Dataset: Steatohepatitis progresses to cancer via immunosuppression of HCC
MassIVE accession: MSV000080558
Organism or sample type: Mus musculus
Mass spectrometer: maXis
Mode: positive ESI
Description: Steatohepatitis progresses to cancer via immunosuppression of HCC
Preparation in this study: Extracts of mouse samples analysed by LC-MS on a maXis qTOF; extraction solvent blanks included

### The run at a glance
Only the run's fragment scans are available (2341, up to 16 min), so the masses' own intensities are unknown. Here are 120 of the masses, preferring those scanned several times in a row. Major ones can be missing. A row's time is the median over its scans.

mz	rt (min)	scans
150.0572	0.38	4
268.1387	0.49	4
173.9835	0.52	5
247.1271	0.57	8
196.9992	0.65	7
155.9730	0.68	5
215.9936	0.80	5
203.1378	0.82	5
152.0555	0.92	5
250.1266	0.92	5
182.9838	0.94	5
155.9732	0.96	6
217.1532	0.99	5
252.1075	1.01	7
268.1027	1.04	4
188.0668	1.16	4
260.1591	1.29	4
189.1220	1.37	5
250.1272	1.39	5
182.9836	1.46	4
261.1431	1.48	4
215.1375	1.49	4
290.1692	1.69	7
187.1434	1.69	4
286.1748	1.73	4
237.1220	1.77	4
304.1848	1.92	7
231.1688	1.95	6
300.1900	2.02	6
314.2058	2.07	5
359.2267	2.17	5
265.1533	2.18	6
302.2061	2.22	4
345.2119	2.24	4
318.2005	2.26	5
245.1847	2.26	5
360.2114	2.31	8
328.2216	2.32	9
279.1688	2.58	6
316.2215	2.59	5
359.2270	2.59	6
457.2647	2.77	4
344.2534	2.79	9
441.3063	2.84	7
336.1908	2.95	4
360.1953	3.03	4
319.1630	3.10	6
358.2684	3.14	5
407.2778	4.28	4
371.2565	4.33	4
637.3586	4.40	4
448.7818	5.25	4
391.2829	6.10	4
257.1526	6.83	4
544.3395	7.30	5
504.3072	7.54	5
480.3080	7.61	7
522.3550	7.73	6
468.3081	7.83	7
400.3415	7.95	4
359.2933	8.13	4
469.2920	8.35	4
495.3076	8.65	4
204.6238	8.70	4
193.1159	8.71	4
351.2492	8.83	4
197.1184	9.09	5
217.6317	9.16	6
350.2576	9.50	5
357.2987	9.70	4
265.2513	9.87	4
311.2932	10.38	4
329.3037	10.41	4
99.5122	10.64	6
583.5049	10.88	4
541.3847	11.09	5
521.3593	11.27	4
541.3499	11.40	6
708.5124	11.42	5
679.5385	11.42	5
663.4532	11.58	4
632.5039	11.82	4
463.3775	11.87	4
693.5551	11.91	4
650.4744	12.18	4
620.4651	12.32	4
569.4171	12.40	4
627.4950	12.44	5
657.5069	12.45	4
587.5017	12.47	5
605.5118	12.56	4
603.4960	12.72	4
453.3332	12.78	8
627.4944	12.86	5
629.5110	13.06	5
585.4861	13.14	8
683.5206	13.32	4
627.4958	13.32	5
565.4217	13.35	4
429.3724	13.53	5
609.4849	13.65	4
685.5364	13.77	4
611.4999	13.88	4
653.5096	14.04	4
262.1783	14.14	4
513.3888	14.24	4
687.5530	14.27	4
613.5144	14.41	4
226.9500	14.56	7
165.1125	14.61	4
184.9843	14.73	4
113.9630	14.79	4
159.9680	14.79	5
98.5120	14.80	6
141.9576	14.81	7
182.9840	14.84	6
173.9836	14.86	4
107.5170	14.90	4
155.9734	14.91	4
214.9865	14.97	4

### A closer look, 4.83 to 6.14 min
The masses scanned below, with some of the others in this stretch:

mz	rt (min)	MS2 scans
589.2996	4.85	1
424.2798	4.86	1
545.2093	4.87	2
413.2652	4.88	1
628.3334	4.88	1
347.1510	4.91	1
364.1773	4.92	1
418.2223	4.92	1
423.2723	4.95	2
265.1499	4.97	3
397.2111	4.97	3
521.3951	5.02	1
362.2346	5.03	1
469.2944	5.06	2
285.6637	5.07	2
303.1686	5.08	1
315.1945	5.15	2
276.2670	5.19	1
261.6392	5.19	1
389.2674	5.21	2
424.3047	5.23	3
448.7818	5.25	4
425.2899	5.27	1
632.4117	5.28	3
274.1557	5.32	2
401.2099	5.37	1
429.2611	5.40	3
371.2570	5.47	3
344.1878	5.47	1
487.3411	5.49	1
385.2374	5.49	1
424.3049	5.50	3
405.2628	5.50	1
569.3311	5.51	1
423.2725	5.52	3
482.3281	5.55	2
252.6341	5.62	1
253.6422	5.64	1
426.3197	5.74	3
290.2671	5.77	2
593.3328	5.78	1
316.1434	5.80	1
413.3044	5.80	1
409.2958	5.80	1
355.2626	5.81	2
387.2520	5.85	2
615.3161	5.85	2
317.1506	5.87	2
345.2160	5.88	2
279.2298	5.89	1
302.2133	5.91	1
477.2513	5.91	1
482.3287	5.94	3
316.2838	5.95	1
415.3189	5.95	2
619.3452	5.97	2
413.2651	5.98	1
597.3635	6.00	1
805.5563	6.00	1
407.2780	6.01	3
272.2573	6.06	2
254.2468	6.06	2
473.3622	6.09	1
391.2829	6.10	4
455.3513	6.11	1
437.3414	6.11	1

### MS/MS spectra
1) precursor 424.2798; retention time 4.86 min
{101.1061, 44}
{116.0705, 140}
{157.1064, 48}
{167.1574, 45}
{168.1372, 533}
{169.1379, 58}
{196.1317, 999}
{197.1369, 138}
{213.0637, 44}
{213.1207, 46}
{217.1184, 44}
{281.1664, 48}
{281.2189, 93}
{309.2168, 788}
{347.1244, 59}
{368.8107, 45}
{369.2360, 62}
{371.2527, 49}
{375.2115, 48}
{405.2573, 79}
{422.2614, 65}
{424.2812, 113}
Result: Ion C22H38N3O5+, likely [M+H]+ of C22H37N3O5; structure open.
Peak formulas, by exact mass: 101.1061 C5H13N2+; 116.0705 C5H10NO2+; 168.1372 C10H18NO+; 196.1317 C11H18NO2+; 213.0637 C12H9N2O2+; 213.1207 C10H17N2O3+; 217.1184 C9H17N2O4+; 281.2189 C16H29N2O2+; 309.2168 C17H29N2O3+; 369.2360 C19H33N2O5+; 371.2527 C19H35N2O5+; 424.2812 precursor

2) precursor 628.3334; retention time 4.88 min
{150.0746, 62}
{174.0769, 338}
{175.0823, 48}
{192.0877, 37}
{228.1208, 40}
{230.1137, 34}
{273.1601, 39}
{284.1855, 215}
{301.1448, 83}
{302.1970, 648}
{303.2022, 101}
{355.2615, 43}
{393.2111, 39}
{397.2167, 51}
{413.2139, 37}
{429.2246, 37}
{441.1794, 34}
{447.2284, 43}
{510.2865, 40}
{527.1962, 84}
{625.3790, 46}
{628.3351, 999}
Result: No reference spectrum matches. Tentative formulas, best first: C31H50NO12+, score 0.10.

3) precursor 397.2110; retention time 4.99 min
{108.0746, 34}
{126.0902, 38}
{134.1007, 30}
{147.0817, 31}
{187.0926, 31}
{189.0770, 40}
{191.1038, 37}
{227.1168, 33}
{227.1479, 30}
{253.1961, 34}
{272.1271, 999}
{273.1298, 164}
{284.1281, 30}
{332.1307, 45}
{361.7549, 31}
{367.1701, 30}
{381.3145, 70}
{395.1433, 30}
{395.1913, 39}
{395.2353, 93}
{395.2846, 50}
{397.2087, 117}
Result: Tentative composition C23H29N2O4+. A better scan would help confirm this.
Peak formulas, by exact mass: 272.1271 C16H18NO3+; 397.2087 precursor

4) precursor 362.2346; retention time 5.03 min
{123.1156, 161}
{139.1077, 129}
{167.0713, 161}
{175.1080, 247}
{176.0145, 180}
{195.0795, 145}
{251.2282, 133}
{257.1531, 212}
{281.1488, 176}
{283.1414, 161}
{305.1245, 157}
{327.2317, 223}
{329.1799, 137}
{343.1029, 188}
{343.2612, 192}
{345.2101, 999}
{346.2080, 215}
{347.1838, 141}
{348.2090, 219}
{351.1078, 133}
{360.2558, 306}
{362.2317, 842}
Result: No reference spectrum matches. No confident formula. Neutral losses: NH3 to 345.2101.

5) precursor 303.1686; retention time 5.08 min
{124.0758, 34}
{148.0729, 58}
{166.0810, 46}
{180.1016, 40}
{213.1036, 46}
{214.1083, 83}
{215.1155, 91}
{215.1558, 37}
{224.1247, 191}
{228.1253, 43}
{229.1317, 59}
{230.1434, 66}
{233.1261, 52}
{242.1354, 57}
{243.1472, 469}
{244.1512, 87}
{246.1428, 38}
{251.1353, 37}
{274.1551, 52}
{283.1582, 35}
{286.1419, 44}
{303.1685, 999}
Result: Ion C17H23N2O3+, likely [M+H]+ of C17H22N2O3; structure open.
Peak formulas, by exact mass: 124.0758 C7H10NO+; 180.1016 C10H14NO2+; 215.1155 C13H15N2O+; 224.1247 C12H18NO3+; 229.1317 C14H17N2O+; 233.1261 C13H17N2O2+; 243.1472 C15H19N2O+; 251.1353 C13H19N2O3+; 286.1419 C17H20NO3+; 303.1685 precursor
Structure candidates for C17H22N2O3 [M+H]+, most likely first: CCC1=C(C)C(=O)NC1=Cc1[nH]c(C)c(CCC(=O)O)c1C, p=0.15; CCC1=C(CC)C(=Cc2[nH]cc(CCC(=O)O)c2C)NC1=O, p=0.05; CCC1=C(C)C(=O)NC1=Cc1cc(C)c(CCCC(=O)O)[nH]1, p=0.03; none of these, p=0.77

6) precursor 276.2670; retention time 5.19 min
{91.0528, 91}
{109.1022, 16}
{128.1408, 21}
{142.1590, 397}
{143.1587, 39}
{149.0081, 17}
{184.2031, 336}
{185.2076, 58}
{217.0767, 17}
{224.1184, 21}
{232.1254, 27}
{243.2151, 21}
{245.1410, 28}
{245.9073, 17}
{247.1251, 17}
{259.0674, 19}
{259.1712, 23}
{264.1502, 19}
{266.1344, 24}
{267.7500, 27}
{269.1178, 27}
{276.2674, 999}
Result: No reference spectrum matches. Tentative formulas, best first: C19H34N+, score 0.53. If C19H34N+: fragments: 184.2031 C12H26N+, 142.1590 C9H20N+, 109.1022 C8H13+, 91.0528 C7H7+.

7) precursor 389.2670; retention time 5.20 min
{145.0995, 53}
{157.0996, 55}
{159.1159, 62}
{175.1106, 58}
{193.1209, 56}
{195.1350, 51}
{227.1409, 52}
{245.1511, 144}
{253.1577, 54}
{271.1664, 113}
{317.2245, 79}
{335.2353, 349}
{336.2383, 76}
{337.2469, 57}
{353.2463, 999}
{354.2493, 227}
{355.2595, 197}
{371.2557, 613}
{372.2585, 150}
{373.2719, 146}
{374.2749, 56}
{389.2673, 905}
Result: Composition C24H37O4+; not identified further.
Peak formulas, by exact mass: 145.0995 C11H13+; 157.0996 C12H13+; 159.1159 C12H15+; 175.1106 C12H15O+; 193.1209 C12H17O2+; 195.1350 C12H19O2+; 227.1409 C16H19O+; 245.1511 C16H21O2+; 271.1664 C18H23O2+; 317.2245 C24H29+; 335.2353 C24H31O+; 353.2463 C24H33O2+; 371.2557 C24H35O3+; 389.2673 precursor

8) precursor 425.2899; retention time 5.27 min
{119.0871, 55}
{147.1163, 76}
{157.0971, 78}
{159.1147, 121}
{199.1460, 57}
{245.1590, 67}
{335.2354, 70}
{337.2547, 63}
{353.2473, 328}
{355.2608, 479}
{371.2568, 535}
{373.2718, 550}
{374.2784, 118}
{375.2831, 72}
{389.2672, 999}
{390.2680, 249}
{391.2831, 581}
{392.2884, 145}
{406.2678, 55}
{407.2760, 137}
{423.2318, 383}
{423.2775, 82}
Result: Ion C24H41O6+, likely [M+H]+ of C24H40O6; structure open.

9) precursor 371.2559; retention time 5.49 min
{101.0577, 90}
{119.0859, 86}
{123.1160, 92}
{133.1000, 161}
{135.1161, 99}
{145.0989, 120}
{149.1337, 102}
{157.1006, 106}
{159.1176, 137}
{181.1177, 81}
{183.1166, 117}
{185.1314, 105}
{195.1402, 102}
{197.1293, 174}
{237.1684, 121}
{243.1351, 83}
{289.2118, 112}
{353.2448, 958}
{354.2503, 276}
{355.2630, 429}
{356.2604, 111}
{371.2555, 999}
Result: Composition C24H35O3+; not identified further.
Peak formulas, by exact mass: 101.0577 C5H9O2+; 119.0859 C9H11+; 123.1160 C9H15+; 133.1000 C10H13+; 135.1161 C10H15+; 145.0989 C11H13+; 157.1006 C12H13+; 159.1176 C12H15+; 183.1166 C14H15+; 185.1314 C14H17+; 197.1293 C15H17+; 243.1351 C16H19O2+; 289.2118 C19H29O2+; 353.2448 C24H33O2+; 371.2555 precursor

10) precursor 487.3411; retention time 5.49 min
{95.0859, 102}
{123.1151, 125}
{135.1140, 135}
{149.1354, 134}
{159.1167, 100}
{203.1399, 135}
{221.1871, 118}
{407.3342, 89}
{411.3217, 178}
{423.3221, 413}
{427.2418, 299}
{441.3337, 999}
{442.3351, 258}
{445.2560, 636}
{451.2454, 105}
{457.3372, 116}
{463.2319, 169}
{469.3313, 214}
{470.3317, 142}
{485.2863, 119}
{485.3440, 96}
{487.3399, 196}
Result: Composition C30H47O5+; not identified further.
Peak formulas, by exact mass: 95.0859 C7H11+; 123.1151 C9H15+; 159.1167 C12H15+; 203.1399 C14H19O+; 221.1871 C15H25O+; 411.3217 C28H43O2+; 423.3221 C29H43O2+; 441.3337 C29H45O3+; 469.3313 C30H45O4+; 487.3399 precursor

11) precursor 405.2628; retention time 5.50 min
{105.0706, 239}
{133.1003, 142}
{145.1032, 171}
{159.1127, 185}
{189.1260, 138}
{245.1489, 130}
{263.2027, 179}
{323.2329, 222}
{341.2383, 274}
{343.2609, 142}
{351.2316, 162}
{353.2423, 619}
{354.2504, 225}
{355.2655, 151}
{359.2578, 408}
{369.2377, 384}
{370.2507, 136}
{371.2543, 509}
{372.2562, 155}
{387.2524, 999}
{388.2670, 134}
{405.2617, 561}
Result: Composition C24H37O5+; not identified further. Class: Steroids and steroid derivatives.
Peak formulas, by exact mass: 105.0706 C8H9+; 133.1003 C10H13+; 189.1260 C13H17O+; 323.2329 C23H31O+; 343.2609 C23H35O2+; 351.2316 C24H31O2+; 359.2578 C23H35O3+; 369.2377 C24H33O3+; 387.2524 C24H35O4+; 405.2617 precursor
Structure candidates for C24H36O5 [M+H]+, most likely first: 3alpha-Hydroxy-1,7-dioxo-5beta-cholan-24-oic Acid, CC(CCC(=O)O)C1CCC2C3C(=O)CC4CC(O)CC(=O)C4(C)C3CCC12C, p=0.05; 6,7-diketolithocholic acid, CC(CCC(=O)O)C1CCC2C3C(=O)C(=O)C4CC(O)CCC4(C)C3CCC12C, p=0.04; CC(CCC(=O)O)C1CCC2C1(C)CCC1C23C=CC2(CC(O)CCC12C)OO3, p=0.04; none of these, p=0.87

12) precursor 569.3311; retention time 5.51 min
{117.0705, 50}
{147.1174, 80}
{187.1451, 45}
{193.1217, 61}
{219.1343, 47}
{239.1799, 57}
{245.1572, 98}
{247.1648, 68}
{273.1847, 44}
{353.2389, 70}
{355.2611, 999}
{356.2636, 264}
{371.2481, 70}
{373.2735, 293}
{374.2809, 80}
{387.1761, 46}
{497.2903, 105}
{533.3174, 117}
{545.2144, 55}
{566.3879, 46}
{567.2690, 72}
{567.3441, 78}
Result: Ion C30H49O10+, likely [M+H]+ of C30H48O10; structure open.
Peak formulas, by exact mass: 117.0705 C9H9+; 147.1174 C11H15+; 187.1451 C14H19+; 193.1217 C12H17O2+; 219.1343 C14H19O2+; 239.1799 C18H23+; 273.1847 C18H25O2+; 355.2611 C24H35O2+; 373.2735 C24H37O3+; 497.2903 C30H41O6+

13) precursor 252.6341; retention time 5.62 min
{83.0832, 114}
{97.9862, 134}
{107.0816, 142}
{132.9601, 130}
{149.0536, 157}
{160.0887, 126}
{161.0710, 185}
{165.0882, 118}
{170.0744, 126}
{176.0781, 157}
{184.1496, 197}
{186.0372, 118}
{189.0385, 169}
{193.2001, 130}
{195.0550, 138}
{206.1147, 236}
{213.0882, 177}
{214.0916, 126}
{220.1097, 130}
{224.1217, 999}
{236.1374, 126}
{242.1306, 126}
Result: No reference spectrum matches. No confident formula.

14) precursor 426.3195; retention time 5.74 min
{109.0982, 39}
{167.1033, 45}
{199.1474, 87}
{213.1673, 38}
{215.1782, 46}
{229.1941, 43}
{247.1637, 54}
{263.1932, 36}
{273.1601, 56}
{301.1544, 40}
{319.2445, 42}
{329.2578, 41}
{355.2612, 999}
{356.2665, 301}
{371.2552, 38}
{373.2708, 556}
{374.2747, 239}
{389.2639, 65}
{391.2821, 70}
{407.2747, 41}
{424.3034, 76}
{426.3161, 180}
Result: Composition C24H44NO5+; not identified further.
Peak formulas, by exact mass: 199.1474 C15H19+; 215.1782 C16H23+; 229.1941 C17H25+; 319.2445 C17H35O5+; 355.2612 C24H35O2+; 373.2708 C24H37O3+; 391.2821 C24H39O4+; 426.3161 precursor

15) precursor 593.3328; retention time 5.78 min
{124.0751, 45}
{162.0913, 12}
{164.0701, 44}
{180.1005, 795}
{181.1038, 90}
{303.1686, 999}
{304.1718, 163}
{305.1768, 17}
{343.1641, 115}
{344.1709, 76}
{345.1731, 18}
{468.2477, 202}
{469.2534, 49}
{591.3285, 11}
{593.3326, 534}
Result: Ion C33H45N4O6+, likely [M+H]+ of C33H44N4O6; structure open.
Peak formulas, by exact mass: 124.0751 C7H10NO+; 164.0701 C9H10NO2+; 180.1005 C10H14NO2+; 303.1686 C17H23N2O3+
Structure candidates for C33H44N4O6 [M+H]+, most likely first: Urobilinogen, CCC1=C(C)C(Cc2[nH]c(Cc3[nH]c(CC4NC(=O)C(C)=C4CC)c(C)c3CCC(=O)O)c(CCC(=O)O)c2C)NC1=O, p=0.47; CCC1=C(C)C(Cc2[nH]c(Cc3[nH]c(CC4NC(=O)C(CC)=C4C)c(C)c3CCC(=O)O)c(CCC(=O)O)c2C)NC1=O, p=0.14; none of these, p=0.39

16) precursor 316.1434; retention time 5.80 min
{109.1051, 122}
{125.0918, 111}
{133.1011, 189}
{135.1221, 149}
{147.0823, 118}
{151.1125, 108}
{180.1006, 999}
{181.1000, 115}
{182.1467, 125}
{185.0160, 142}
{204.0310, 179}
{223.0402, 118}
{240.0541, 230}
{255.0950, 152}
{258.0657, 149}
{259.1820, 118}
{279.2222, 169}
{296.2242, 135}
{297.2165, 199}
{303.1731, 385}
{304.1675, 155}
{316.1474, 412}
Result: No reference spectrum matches. No confident formula. Small ions: 151.1125 C10H15O+.

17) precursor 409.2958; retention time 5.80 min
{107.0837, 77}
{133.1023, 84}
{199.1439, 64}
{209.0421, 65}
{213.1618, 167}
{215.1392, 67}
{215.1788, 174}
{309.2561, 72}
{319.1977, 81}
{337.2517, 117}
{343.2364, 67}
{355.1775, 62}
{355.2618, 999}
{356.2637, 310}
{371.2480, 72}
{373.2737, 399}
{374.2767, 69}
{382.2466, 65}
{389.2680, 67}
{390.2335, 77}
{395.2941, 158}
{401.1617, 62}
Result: Composition C24H41O5+; not identified further.
Peak formulas, by exact mass: 107.0837 C8H11+; 133.1023 C10H13+; 213.1618 C16H21+; 215.1788 C16H23+; 309.2561 C23H33+; 337.2517 C24H33O+; 355.2618 C24H35O2+; 373.2737 C24H37O3+
Structure candidates for C24H40O5 [M+H]+, most likely first: cholic acid, CC(CCC(=O)O)C1CCC2C3C(O)CC4CC(O)CCC4(C)C3CC(O)C12C, p=0.10; Muricholic acid, CC(CCC(=O)O)C1CCC2C3C(O)C(O)C4CC(O)CCC4(C)C3CCC12C, p=0.04; none of these, p=0.86

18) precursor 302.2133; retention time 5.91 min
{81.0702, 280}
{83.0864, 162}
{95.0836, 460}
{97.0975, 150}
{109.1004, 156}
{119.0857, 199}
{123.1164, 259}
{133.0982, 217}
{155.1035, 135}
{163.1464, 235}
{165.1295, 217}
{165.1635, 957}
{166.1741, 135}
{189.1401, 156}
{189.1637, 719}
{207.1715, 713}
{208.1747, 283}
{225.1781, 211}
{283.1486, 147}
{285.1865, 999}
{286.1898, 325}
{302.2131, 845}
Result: Composition C16H32NO2S+; not identified further.
Peak formulas, by exact mass: 81.0702 C6H9+; 83.0864 C6H11+; 95.0836 C7H11+; 109.1004 C8H13+; 119.0857 C9H11+; 123.1164 C9H15+; 163.1464 C12H19+; 165.1635 C12H21+; 189.1637 C14H21+; 207.1715 C14H23O+; 285.1865 C16H29O2S+; 302.2131 precursor

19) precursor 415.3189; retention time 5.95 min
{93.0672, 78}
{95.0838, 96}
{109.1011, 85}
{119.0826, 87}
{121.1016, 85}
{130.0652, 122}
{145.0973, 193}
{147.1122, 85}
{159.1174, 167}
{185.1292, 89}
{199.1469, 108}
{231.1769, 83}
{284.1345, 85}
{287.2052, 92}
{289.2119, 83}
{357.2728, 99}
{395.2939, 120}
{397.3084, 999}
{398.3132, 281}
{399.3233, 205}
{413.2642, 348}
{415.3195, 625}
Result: Composition C27H43O3+; not identified further.
Peak formulas, by exact mass: 95.0838 C7H11+; 109.1011 C8H13+; 121.1016 C9H13+; 159.1174 C12H15+; 199.1469 C15H19+; 289.2119 C19H29O2+; 357.2728 C24H37O2+; 397.3084 C27H41O2+; 415.3195 precursor

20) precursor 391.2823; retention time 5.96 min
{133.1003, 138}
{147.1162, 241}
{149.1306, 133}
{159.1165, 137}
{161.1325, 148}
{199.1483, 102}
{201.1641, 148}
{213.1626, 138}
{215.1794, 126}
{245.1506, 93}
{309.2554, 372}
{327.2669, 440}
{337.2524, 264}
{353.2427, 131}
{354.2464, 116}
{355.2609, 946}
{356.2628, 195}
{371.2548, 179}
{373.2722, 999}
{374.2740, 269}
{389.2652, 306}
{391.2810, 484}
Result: Tentative: 12-Ketolithocholic acid (C24H38O4, [M+H]+), CC(CCC(=O)O)C1CCC2C3CCC4CC(O)CCC4(C)C3CC(=O)C12C, or a close isomer.
Peak formulas, by exact mass: 133.1003 C10H13+; 147.1162 C11H15+; 149.1306 C11H17+; 159.1165 C12H15+; 161.1325 C12H17+; 199.1483 C15H19+; 201.1641 C15H21+; 213.1626 C16H21+; 215.1794 C16H23+; 245.1506 C16H21O2+; 309.2554 C23H33+; 327.2669 C23H35O+; 337.2524 C24H33O+; 355.2609 C24H35O2+; 373.2722 C24H37O3+; 391.2810 precursor

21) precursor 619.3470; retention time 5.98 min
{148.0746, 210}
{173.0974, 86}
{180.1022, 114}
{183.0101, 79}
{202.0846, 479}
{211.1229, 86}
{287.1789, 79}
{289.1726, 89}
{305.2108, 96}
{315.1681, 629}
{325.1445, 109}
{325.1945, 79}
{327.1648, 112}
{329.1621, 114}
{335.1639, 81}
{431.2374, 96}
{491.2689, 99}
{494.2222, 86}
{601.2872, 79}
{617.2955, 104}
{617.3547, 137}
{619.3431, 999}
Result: [M+Na]+ of C33H48N4O6, probably Stercobilinogen, CCC1C(=O)NC(Cc2[nH]c(Cc3[nH]c(CC4NC(=O)C(C)C4CC)c(C)c3CCC(=O)O)c(CCC(=O)O)c2C)C1C. A better scan would help confirm this.
Peak formulas, by exact mass: 148.0746 C9H10NO+; 180.1022 C10H14NO2+; 211.1229 C14H15N2+; 305.2108 C19H29O3+; 619.3431 precursor
Structure candidates for C33H48N4O6 [M+Na]+, most likely first: Stercobilinogen, CCC1C(=O)NC(Cc2[nH]c(Cc3[nH]c(CC4NC(=O)C(C)C4CC)c(C)c3CCC(=O)O)c(CCC(=O)O)c2C)C1C, p=0.71; none of these, p=0.29

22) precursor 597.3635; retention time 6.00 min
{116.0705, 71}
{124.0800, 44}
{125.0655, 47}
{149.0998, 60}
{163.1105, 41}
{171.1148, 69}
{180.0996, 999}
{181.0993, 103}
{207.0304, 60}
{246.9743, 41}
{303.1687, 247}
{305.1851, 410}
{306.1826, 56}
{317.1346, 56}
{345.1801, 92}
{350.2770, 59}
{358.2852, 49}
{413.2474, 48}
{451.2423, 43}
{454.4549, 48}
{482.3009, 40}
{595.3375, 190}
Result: Elutes with scan 21, and together they fit one molecule, C33H48N4O6, as [M+Na]+ there and [M+H]+ here. Tentatively Stercobilinogen, CCC1C(=O)NC(Cc2[nH]c(Cc3[nH]c(CC4NC(=O)C(C)C4CC)c(C)c3CCC(=O)O)c(CCC(=O)O)c2C)C1C (C33H48N4O6, [M+H]+).
Peak formulas, by exact mass: 116.0705 C5H10NO2+; 163.1105 C11H15O+; 171.1148 C13H15+; 181.0993 C14H13+; 303.1687 C17H23N2O3+; 350.2770 C20H36N3O2+; 358.2852 C22H36N3O+; 451.2423 C28H35O5+; 482.3009 C28H40N3O4+
Structure candidates for C33H48N4O6 [M+H]+, most likely first: Stercobilinogen, CCC1C(=O)NC(Cc2[nH]c(Cc3[nH]c(CC4NC(=O)C(C)C4CC)c(C)c3CCC(=O)O)c(CCC(=O)O)c2C)C1C, p=0.50; none of these, p=0.50

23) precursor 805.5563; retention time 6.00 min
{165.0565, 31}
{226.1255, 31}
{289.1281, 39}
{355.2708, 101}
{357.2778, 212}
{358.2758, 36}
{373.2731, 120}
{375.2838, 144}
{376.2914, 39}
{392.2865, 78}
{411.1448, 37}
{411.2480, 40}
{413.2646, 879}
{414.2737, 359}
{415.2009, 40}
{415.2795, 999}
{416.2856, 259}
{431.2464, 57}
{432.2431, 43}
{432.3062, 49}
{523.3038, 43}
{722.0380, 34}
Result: Tentative composition C48H78NaO8+.
Structure candidates for C48H78O8 [M+Na]+, most likely first: CC(CCC(=O)OC1CCC2(C)C(C1)CC(O)C1C2CC(O)C2(C)C(C(C)CCC(=O)O)CCC12)C1CCC2C3CCC4CC(O)CCC4(C)C3CC(O)C12C, p=0.12; CC(CCC(=O)OC1CCC2(C)C(C1)CC(O)C1C2CC(O)C2(C)C(C(C)CCC(=O)O)CCC12)C1CCC2C3C(O)CC4CC(O)CCC4(C)C3CCC12C, p=0.11; none of these, p=0.77

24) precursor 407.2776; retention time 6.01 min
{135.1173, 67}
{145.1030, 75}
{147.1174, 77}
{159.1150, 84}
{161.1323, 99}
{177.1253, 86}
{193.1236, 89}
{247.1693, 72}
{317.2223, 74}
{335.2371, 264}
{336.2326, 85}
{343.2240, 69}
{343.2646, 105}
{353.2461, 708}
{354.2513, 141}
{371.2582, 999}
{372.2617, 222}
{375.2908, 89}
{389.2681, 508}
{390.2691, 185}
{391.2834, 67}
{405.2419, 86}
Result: Composition C24H39O5+; not identified further.
Peak formulas, by exact mass: 135.1173 C10H15+; 147.1174 C11H15+; 159.1150 C12H15+; 161.1323 C12H17+; 177.1253 C12H17O+; 247.1693 C16H23O2+; 317.2223 C24H29+; 335.2371 C24H31O+; 343.2240 C22H31O3+; 343.2646 C23H35O2+; 353.2461 C24H33O2+; 371.2582 C24H35O3+; 389.2681 C24H37O4+

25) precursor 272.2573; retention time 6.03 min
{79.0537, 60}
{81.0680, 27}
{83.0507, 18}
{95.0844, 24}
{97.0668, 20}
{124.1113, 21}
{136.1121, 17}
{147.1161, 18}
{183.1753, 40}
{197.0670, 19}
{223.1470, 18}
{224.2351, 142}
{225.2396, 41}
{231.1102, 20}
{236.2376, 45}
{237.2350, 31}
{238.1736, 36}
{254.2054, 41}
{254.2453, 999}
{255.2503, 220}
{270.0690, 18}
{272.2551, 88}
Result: Ion C16H34NO2+, likely [M+H]+ of C16H33NO2; structure open.
Peak formulas, by exact mass: 79.0537 C6H7+; 224.2351 C15H30N+; 236.2376 C16H30N+; 254.2453 C16H32NO+; 272.2551 precursor

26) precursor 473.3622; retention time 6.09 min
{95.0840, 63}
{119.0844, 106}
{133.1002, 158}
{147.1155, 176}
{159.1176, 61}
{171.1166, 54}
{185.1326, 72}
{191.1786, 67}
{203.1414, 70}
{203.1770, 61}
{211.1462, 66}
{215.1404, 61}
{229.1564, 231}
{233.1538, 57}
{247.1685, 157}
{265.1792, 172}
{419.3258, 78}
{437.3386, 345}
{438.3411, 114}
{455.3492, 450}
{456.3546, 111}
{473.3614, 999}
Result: Tentative composition C30H49O4+.
Peak formulas, by exact mass: 95.0840 C7H11+; 119.0844 C9H11+; 133.1002 C10H13+; 147.1155 C11H15+; 159.1176 C12H15+; 171.1166 C13H15+; 185.1326 C14H17+; 191.1786 C14H23+; 203.1414 C14H19O+; 203.1770 C15H23+; 211.1462 C16H19+; 215.1404 C15H19O+; 229.1564 C16H21O+; 233.1538 C15H21O2+; 247.1685 C16H23O2+; 265.1792 C16H25O3+; 419.3258 C30H43O+; 437.3386 C30H45O2+; 455.3492 C30H47O3+; 473.3614 precursor

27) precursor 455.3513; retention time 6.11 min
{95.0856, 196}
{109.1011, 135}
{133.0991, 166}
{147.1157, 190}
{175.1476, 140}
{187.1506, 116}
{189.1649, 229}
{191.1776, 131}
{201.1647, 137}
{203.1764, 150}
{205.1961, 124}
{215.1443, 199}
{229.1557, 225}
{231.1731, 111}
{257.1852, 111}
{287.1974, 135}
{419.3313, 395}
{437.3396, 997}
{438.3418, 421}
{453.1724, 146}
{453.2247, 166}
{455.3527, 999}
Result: Composition C30H47O3+; not identified further.
Peak formulas, by exact mass: 95.0856 C7H11+; 109.1011 C8H13+; 133.0991 C10H13+; 147.1157 C11H15+; 175.1476 C13H19+; 191.1776 C14H23+; 201.1647 C15H21+; 203.1764 C15H23+; 205.1961 C15H25+; 215.1443 C15H19O+; 229.1557 C16H21O+; 231.1731 C16H23O+; 287.1974 C19H27O2+; 419.3313 C30H43O+; 437.3396 C30H45O2+; 455.3527 precursor
Structure candidates for C30H46O3 [M+H]+, most likely first: Ganoderic Acid Y, CC(=CCCC(C)C1CCC2(C)C3=CCC4C(C)(CCC(O)C4(C)C)C3=CCC12C)C(=O)O, p=0.10; none of these, p=0.90

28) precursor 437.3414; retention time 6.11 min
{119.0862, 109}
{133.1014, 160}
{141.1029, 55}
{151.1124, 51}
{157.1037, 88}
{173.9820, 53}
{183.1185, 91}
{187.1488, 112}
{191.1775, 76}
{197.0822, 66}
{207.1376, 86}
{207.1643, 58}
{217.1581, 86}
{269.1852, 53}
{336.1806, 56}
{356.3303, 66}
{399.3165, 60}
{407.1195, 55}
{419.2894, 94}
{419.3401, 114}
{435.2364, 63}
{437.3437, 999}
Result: Tentative composition C30H45O2+. Another ion of the same compound would help confirm this.

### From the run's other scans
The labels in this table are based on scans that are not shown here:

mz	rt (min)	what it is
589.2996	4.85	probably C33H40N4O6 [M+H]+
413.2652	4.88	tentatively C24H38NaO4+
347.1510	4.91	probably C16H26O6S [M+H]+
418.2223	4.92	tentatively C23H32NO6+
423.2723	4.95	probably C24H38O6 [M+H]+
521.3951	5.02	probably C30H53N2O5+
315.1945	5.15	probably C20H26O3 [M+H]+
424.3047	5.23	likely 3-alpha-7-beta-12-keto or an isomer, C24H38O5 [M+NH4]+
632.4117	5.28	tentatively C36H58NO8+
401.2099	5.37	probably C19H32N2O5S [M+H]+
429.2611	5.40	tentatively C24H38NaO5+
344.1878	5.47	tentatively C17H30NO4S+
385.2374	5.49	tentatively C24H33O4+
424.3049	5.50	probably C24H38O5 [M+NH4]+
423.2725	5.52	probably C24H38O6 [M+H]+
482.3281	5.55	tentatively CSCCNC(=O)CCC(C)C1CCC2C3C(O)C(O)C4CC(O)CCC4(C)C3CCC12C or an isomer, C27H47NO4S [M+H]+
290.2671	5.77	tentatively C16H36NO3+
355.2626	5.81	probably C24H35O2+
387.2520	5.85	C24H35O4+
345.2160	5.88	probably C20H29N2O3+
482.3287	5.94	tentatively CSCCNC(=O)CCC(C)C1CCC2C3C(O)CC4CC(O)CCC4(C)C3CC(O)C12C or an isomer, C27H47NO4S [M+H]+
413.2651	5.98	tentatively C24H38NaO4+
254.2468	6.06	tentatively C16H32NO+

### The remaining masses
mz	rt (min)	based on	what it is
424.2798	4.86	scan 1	probably C22H37N3O5 [M+H]+
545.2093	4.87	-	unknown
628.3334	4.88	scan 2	unknown
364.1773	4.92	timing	probably [M+NH4]+ of the molecule that gives 347.1510 (C16H26O6S)
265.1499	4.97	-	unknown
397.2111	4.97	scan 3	tentatively C23H29N2O4+
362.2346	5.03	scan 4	unknown
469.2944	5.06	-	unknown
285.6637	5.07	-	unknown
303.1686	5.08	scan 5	probably C17H22N2O3 [M+H]+
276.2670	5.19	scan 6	unknown
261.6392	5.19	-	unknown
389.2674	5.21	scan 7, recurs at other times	C24H37O4+ (perhaps background, or a peak's tail)
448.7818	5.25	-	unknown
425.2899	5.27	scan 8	probably C24H40O6 [M+H]+
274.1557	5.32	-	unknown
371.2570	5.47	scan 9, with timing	probably [M+H-2H2O]+ of the molecule that gives 424.3049 (C24H38O5)
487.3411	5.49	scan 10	C30H47O5+
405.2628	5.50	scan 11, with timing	probably [M+H-H2O]+ of the molecule that gives 423.2725 (C24H38O6)
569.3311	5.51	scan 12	probably C30H48O10 [M+H]+
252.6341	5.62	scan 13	unknown
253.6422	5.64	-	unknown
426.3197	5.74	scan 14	C24H44NO5+
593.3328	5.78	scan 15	probably C33H44N4O6 [M+H]+
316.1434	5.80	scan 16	unknown
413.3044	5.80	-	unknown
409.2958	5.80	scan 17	C24H41O5+
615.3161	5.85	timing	probably [M+Na]+ of the molecule that gives 593.3328 (C33H44N4O6)
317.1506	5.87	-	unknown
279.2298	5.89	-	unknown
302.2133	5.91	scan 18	C16H32NO2S+
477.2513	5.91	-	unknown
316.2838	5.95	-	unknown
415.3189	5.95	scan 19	C27H43O3+
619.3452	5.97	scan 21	likely Stercobilinogen, C33H48N4O6 [M+Na]+
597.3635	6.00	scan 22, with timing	probably [M+H]+ of the molecule that gives 619.3452 (likely Stercobilinogen)
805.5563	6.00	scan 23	tentatively C48H78NaO8+
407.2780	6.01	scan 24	C24H39O5+
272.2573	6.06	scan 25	probably C16H33NO2 [M+H]+
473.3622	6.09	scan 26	tentatively C30H49O4+
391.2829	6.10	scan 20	tentatively 12-Ketolithocholic acid or an isomer, C24H38O4 [M+H]+
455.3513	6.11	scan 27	C30H47O3+
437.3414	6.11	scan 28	tentatively C30H45O2+

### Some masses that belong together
- At 4.91 min, 2 masses probably come from one molecule, C16H26O6S: 347.1510 [M+H]+ and 364.1773 [M+NH4]+.
- At 5.50 min, 2 masses probably come from one molecule, C24H38O5: 424.3049 [M+NH4]+ and 371.2570 [M+H-2H2O]+.
- At 5.52 min, 2 masses probably come from one molecule, C24H38O6: 423.2725 [M+H]+ and 405.2628 [M+H-H2O]+.
- At 5.78 min, 2 masses probably come from one molecule, C33H44N4O6: 593.3328 [M+H]+ and 615.3161 [M+Na]+.
- At 5.97 min, 2 masses probably come from one molecule, likely Stercobilinogen (C33H48N4O6): 619.3452 [M+Na]+ and 597.3635 [M+H]+.